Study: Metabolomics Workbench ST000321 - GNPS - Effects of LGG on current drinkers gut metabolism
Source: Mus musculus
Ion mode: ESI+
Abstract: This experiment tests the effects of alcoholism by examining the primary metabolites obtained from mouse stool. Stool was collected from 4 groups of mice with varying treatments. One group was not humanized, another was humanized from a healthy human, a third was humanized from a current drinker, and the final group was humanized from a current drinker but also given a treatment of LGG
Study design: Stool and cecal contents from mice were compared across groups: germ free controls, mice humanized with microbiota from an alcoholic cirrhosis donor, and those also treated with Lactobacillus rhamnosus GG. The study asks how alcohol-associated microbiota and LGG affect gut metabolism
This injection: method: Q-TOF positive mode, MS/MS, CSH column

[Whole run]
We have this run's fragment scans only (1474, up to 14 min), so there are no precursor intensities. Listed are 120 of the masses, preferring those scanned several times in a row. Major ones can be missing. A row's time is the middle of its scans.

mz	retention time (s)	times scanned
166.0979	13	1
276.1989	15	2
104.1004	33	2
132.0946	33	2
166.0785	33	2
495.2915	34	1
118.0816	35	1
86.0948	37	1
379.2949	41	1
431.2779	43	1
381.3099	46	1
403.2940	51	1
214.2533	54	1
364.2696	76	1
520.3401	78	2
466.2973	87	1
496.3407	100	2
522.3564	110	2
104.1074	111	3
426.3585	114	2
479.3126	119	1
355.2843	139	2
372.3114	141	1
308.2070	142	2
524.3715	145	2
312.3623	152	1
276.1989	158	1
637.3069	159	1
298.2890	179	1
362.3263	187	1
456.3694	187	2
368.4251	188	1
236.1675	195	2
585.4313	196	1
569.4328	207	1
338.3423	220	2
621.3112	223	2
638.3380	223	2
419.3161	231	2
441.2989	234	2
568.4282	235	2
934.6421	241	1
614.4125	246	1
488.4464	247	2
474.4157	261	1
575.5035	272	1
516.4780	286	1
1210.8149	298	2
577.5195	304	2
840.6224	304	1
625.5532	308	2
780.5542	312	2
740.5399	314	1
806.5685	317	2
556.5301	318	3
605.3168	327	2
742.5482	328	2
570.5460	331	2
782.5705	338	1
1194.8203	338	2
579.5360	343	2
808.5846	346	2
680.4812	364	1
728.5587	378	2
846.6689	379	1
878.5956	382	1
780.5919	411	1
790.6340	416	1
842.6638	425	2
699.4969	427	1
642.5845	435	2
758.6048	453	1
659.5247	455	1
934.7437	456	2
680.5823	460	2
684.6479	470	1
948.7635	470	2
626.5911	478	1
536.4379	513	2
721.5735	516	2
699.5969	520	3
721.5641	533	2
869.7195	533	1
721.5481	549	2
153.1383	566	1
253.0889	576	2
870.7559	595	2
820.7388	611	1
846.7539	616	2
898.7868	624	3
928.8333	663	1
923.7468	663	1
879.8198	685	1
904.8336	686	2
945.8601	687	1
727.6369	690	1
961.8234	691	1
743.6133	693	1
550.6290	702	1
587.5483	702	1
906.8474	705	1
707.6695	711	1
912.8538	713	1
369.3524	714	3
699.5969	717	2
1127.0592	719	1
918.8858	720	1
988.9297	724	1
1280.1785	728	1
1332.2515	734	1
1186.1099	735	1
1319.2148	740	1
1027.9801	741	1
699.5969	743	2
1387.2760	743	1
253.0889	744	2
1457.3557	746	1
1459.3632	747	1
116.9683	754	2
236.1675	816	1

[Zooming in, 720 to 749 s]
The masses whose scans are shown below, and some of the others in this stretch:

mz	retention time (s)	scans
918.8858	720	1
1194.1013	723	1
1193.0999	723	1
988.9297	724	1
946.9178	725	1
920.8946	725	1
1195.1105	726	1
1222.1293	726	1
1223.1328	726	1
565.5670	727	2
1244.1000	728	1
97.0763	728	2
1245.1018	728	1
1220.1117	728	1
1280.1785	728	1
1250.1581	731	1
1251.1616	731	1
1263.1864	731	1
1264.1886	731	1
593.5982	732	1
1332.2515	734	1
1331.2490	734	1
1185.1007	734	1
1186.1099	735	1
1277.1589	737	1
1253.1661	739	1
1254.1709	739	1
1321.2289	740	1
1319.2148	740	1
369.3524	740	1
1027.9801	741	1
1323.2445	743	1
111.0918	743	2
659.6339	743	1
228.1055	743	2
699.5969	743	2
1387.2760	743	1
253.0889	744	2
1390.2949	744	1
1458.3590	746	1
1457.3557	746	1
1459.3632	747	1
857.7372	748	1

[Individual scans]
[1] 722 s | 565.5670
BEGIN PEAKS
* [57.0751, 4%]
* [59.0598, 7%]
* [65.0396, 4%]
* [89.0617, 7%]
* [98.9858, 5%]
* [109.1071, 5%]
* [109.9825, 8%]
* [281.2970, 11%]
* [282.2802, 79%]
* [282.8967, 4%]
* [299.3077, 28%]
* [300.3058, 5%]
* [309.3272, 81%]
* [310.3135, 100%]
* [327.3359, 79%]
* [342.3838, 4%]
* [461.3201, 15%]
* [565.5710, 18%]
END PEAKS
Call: Tentative composition C36H73N2O2+. The call may need more than this one scan.

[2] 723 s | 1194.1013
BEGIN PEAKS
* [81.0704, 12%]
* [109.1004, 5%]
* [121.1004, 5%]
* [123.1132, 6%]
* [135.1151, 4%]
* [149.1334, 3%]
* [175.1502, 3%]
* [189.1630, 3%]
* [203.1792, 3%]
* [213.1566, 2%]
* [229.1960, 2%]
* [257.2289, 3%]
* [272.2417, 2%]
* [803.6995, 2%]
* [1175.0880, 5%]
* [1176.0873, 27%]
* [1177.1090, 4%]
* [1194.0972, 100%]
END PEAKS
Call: Losses from the precursor: H2O to 1176.0873. Low-mass fragments fit 121.1004 C9H13+, 109.1004 C8H13+, 81.0704 C6H9+.

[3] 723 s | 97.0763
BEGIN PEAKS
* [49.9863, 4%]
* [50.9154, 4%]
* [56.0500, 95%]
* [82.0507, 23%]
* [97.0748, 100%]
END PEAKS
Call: Composition C5H9N2+; not identified further.
Assigned peaks: m/z 56.0500 C3H6N+ loss of C2H3N; m/z 97.0748 C5H9N2+ (precursor)

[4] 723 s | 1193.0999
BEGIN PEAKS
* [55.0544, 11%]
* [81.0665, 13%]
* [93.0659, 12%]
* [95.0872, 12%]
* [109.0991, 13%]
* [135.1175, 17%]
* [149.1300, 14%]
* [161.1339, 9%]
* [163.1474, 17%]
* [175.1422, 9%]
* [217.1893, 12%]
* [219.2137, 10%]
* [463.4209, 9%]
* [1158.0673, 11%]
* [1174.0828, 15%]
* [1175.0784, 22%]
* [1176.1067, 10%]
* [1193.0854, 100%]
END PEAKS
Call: Low-mass fragments fit 163.1474 C12H19+, 55.0544 C4H7+.

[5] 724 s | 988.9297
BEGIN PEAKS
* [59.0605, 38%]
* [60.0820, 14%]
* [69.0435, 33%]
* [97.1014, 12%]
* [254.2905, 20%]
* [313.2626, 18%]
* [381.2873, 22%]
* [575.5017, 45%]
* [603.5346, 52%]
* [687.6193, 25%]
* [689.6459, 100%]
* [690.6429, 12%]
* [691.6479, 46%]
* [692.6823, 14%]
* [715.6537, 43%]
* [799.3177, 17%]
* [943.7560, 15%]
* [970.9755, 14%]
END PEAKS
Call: Composition C63H122NO6+; not identified further.

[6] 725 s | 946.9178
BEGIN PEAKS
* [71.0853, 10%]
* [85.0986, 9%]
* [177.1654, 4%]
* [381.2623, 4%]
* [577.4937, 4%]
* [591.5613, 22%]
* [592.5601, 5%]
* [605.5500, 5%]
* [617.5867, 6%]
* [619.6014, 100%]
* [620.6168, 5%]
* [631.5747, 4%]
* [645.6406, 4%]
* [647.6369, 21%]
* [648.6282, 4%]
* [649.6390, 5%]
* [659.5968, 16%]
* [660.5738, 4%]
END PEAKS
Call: C61H120NO5+; most likely C61H116O5 as [M+NH4]+. No structure assigned. Class: Glycerolipids.
Assigned peaks: m/z 71.0853 C5H11+; m/z 605.5500 C39H73O4+; m/z 617.5867 C41H77O3+; m/z 619.6014 C41H79O3+

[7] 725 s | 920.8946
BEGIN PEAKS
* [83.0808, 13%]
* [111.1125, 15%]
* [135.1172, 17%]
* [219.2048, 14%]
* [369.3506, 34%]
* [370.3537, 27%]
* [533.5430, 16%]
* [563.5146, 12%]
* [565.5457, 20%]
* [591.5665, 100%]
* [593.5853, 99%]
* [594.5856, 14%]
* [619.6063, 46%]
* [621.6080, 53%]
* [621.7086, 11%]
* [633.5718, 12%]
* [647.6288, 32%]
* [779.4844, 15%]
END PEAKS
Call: Tentative composition C59H116NO5+. The selected precursor is its M+2 isotope peak.

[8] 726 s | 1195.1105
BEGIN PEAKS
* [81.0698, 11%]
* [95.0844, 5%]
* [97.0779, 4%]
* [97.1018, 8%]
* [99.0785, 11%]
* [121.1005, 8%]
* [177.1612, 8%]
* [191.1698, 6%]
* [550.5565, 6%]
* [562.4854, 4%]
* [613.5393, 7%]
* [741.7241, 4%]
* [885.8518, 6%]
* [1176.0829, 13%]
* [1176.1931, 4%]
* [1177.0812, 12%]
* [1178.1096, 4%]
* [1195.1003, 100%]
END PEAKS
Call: Low-mass fragments fit 121.1005 C9H13+, 81.0698 C6H9+.

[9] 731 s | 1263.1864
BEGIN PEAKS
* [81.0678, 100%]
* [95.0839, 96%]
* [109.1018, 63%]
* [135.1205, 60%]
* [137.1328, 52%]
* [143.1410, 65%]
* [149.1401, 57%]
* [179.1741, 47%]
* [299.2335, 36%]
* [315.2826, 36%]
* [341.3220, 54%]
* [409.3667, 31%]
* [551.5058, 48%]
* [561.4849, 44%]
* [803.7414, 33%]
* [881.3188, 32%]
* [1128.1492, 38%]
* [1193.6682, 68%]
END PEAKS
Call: Low-mass fragments fit 149.1401 C5H17N4O+, 137.1328 C10H17+.

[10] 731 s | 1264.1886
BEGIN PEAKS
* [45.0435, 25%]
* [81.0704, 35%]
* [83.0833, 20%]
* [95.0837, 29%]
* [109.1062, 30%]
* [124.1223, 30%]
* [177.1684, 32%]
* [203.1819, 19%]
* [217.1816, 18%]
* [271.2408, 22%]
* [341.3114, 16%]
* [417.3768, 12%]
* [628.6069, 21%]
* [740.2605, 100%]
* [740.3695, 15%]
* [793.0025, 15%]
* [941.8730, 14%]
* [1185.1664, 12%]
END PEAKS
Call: Low-mass fragments fit 81.0704 C6H9+.

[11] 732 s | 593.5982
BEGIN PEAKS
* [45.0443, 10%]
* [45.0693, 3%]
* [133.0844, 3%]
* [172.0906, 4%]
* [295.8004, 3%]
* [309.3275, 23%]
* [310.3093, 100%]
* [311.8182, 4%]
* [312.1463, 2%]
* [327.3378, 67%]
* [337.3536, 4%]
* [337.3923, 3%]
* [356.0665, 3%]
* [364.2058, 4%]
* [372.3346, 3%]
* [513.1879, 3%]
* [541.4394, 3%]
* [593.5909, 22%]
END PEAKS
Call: [M+H]+ of C38H76N2O2; a weak lead is CCCCCCCCCCCCCCCCCC(=O)NCCNC(=O)CCCCCCCCCCCCCCCCC or something close to it. This scan alone may not settle the call.
Assigned peaks: m/z 310.3093 C20H40NO+; m/z 327.3378 C20H43N2O+; m/z 593.5909 C38H77N2O2+ (precursor)

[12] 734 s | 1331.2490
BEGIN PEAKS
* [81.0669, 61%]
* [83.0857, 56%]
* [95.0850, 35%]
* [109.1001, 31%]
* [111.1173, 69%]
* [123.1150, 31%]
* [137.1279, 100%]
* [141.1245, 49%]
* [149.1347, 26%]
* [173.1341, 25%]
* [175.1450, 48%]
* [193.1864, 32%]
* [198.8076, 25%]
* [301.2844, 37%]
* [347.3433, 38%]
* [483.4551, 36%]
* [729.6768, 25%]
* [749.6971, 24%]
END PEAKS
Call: Low-mass fragments fit 111.1173 C8H15+, 95.0850 C7H11+, 83.0857 C6H11+.

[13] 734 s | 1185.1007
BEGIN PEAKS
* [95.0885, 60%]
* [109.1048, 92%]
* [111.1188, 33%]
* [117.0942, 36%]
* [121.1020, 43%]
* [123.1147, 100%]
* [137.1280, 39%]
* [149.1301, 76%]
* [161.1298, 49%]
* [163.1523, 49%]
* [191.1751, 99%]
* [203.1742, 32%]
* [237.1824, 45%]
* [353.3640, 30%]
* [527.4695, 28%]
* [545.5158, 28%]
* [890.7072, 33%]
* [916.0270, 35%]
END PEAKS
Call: No annotation.

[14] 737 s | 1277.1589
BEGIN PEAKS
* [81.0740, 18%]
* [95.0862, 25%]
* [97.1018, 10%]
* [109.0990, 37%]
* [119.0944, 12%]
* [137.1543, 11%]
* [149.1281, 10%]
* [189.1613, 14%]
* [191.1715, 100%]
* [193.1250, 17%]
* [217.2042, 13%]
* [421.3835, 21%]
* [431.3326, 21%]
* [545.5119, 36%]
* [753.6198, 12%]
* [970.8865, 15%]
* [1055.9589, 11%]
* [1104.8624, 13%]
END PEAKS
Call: Low-mass fragments fit 149.1281 C6H17N2O2+.

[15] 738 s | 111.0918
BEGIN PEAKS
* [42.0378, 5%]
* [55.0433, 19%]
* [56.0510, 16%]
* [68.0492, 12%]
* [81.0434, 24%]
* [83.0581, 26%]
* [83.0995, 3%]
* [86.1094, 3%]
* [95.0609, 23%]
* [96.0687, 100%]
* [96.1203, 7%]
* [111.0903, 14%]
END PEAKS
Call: Composition C6H11N2+; not identified further. Class: Azoles.
Assigned peaks: m/z 68.0492 C4H6N+ loss of C2H5N; m/z 95.0609 C5H7N2+ loss of CH4; m/z 111.0903 C6H11N2+ (precursor)

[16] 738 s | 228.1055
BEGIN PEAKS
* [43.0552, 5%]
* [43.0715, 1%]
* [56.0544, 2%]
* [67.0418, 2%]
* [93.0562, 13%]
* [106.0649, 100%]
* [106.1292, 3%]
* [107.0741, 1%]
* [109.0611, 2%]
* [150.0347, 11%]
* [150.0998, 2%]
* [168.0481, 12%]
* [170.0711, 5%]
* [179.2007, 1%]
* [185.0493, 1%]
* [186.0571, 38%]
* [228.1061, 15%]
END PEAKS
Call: C11H18NO2S+; most likely C11H17NO2S as [M+H]+. No structure assigned.
Assigned peaks: m/z 93.0562 C6H7N+•; m/z 106.0649 C7H8N+ loss of C4H10O2S; m/z 168.0481 C8H10NOS+ loss of C3H8O; m/z 186.0571 C8H12NO2S+ loss of C3H6; m/z 228.1061 C11H18NO2S+ (precursor)
Ranked candidates for C11H17NO2S [M+H]+: N-(2-propan-2-ylsulfonylethyl)aniline, CC(C)S(=O)(=O)CCNc1ccccc1 (18%); none of these (82%)

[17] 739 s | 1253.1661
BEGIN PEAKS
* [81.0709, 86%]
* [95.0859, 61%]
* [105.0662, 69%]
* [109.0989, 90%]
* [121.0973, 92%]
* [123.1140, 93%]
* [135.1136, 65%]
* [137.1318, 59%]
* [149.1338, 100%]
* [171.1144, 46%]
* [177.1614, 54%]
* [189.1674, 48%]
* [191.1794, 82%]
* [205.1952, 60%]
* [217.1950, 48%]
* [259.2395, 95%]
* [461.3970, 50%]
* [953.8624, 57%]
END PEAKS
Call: Low-mass fragments fit 137.1318 C10H17+, 121.0973 C4H13N2O2+, 95.0859 C7H11+.

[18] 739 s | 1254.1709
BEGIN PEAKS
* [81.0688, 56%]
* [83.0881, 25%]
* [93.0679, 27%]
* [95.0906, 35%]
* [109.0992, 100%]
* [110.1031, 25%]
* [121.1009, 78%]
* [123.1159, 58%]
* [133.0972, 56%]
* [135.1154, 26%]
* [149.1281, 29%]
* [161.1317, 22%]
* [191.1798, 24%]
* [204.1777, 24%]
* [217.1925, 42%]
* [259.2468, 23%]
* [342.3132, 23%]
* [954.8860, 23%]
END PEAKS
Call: Low-mass fragments fit 161.1317 C12H17+, 149.1281 C6H17N2O2+, 133.0972 C5H13N2O2+, 123.1159 C9H15+, 121.1009 C9H13+.

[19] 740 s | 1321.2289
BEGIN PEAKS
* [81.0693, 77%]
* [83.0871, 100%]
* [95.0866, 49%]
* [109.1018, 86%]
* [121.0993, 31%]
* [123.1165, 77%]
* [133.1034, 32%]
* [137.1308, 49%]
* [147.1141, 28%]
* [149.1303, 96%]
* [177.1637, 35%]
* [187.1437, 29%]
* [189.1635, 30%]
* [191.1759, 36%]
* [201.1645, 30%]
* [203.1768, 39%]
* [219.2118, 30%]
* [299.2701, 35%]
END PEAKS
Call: Low-mass fragments fit 123.1165 C9H15+, 81.0693 C6H9+.

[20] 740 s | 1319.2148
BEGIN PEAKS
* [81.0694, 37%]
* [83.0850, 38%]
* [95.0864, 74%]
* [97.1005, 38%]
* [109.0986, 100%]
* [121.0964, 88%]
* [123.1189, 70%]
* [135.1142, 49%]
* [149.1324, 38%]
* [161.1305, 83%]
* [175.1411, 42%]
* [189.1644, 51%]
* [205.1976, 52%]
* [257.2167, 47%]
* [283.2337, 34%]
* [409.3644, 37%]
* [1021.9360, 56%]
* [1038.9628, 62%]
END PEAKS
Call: Low-mass fragments fit 149.1324 C11H17+, 121.0964 C4H13N2O2+, 97.1005 C7H13+, 83.0850 C6H11+, 81.0694 C6H9+.

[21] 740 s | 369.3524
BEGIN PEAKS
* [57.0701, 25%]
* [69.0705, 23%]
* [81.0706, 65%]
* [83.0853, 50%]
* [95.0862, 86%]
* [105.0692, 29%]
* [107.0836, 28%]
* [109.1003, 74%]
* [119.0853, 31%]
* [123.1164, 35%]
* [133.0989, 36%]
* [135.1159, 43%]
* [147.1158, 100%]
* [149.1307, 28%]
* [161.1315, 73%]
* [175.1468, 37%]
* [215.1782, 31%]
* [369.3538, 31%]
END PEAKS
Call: Composition C27H45+; not identified further.
Assigned peaks: m/z 57.0701 C4H9+; m/z 69.0705 C5H9+; m/z 81.0706 C6H9+; m/z 83.0853 C6H11+; m/z 95.0862 C7H11+; m/z 105.0692 C8H9+; m/z 109.1003 C8H13+; m/z 119.0853 C9H11+; m/z 123.1164 C9H15+; m/z 135.1159 C10H15+; m/z 147.1158 C11H15+; m/z 161.1315 C12H17+; m/z 175.1468 C13H19+ loss of C14H26; m/z 215.1782 C16H23+ loss of C11H22; m/z 369.3538 C27H45+ (precursor)
Ranked candidates: Cholestan-3-One, CC(C)CCCC(C)C1CCC2C3CCC4CC(=O)CCC4(C)C3CCC12C as [M+H-H2O]+ (18%); 5-beta-cholestan-3-beta,6-beta-diol, CC(C)CCCC(C)C1CCC2C3CC(O)C4CC(O)CCC4(C)C3CCC12C as [M+H-2H2O]+ (7%); 5beta-cholestane-3alpha,7alpha-diol, CC(C)CCCC(C)C1CCC2C3C(O)CC4CC(O)CCC4(C)C3CCC12C as [M+H-2H2O]+ (6%); 5alpha-Hydroxycholesterol, CC(C)CCCC(C)C1CCC2C3CCC4(O)CC(O)CCC4(C)C3CCC12C as [M+H-2H2O]+ (6%); CC(C)CCCC(C)C1CCC2C3CCC4CC(O)CC(O)C4(C)C3CCC12C as [M+H-2H2O]+ (5%); none of these (58%)

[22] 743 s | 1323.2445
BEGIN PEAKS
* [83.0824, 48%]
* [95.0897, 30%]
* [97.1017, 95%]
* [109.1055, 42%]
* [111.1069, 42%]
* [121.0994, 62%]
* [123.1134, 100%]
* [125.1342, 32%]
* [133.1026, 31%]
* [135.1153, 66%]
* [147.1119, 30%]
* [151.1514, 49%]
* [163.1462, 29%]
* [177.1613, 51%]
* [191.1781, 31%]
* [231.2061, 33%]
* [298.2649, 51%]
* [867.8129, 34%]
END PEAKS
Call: Low-mass fragments fit 147.1119 C6H15N2O2+, 97.1017 C7H13+.

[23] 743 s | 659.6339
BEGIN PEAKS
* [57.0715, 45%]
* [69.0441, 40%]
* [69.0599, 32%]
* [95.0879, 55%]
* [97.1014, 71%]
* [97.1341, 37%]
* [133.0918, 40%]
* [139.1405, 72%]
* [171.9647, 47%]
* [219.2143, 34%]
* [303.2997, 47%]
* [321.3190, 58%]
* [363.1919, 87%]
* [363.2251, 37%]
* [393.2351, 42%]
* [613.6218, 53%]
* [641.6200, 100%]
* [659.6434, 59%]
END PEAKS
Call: Losses from the precursor: H2O to 641.6200. Low-mass fragments fit 97.1014 C7H13+, 69.0441 C3H5N2+.

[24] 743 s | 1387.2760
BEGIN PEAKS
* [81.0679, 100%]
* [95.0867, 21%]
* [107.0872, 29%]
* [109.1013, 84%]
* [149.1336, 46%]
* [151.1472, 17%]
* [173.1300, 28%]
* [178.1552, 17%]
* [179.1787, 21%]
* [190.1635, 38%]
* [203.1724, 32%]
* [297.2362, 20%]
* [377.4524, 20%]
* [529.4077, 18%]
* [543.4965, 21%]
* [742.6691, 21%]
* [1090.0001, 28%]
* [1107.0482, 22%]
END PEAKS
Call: Low-mass fragments fit 151.1472 C11H19+, 109.1013 C8H13+.

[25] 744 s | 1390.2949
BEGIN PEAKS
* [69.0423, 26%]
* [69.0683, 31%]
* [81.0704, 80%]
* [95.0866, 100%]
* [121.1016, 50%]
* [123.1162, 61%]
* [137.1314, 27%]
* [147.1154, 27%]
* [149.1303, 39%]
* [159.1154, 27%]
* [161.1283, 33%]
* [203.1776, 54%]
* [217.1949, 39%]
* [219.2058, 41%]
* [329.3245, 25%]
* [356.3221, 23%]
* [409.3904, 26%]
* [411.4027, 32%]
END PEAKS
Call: Low-mass fragments fit 161.1283 C7H17N2O2+, 137.1314 C10H17+, 123.1162 C9H15+, 121.1016 C9H13+, 81.0704 C6H9+.

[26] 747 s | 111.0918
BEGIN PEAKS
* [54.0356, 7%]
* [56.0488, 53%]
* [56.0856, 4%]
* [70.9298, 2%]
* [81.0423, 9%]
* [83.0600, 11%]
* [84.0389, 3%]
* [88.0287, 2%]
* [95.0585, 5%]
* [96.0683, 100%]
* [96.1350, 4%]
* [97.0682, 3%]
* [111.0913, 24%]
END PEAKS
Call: Composition C6H11N2+; not identified further. Class: Azoles.
Assigned peaks: m/z 56.0488 C3H6N+ loss of C3H5N; m/z 83.0600 C4H7N2+ loss of C2H4; m/z 111.0913 C6H11N2+ (precursor)

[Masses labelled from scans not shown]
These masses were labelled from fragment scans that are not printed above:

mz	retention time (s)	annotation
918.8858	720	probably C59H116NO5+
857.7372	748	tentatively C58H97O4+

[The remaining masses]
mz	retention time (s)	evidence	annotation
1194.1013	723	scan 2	unlabelled
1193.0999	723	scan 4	unlabelled
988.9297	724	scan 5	probably C63H122NO6+
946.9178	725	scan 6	probably C61H116O5 [M+NH4]+
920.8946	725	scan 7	perhaps an isotope peak of C59H116NO5+
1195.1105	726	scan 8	unlabelled
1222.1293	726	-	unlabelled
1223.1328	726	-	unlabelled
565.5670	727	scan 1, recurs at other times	tentatively C36H73N2O2+ (perhaps background, or a peak's tail)
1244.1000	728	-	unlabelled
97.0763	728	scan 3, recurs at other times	C5H9N2+ (perhaps background, or a peak's tail)
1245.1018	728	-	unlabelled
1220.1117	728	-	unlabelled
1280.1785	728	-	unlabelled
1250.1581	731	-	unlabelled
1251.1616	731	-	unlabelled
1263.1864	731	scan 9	unlabelled
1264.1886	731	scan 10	unlabelled
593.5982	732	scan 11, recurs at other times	tentatively CCCCCCCCCCCCCCCCCC(=O)NCCNC(=O)CCCCCCCCCCCCCCCCC or an isomer, C38H76N2O2 [M+H]+, usually a lab contaminant (perhaps background, or a peak's tail)
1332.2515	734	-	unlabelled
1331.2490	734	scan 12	unlabelled
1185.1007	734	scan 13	unlabelled
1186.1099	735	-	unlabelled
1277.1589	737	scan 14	unlabelled
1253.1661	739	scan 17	unlabelled
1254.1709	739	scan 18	unlabelled
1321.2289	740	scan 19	unlabelled
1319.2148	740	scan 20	unlabelled
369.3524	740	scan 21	C27H45+
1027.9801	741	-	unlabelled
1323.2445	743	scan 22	unlabelled
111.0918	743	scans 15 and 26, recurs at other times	C6H11N2+ (perhaps background, or a peak's tail)
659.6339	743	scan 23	unlabelled
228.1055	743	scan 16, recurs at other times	probably C11H17NO2S [M+H]+ (perhaps background, or a peak's tail)
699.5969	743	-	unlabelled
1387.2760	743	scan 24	unlabelled
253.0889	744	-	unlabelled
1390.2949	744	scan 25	unlabelled
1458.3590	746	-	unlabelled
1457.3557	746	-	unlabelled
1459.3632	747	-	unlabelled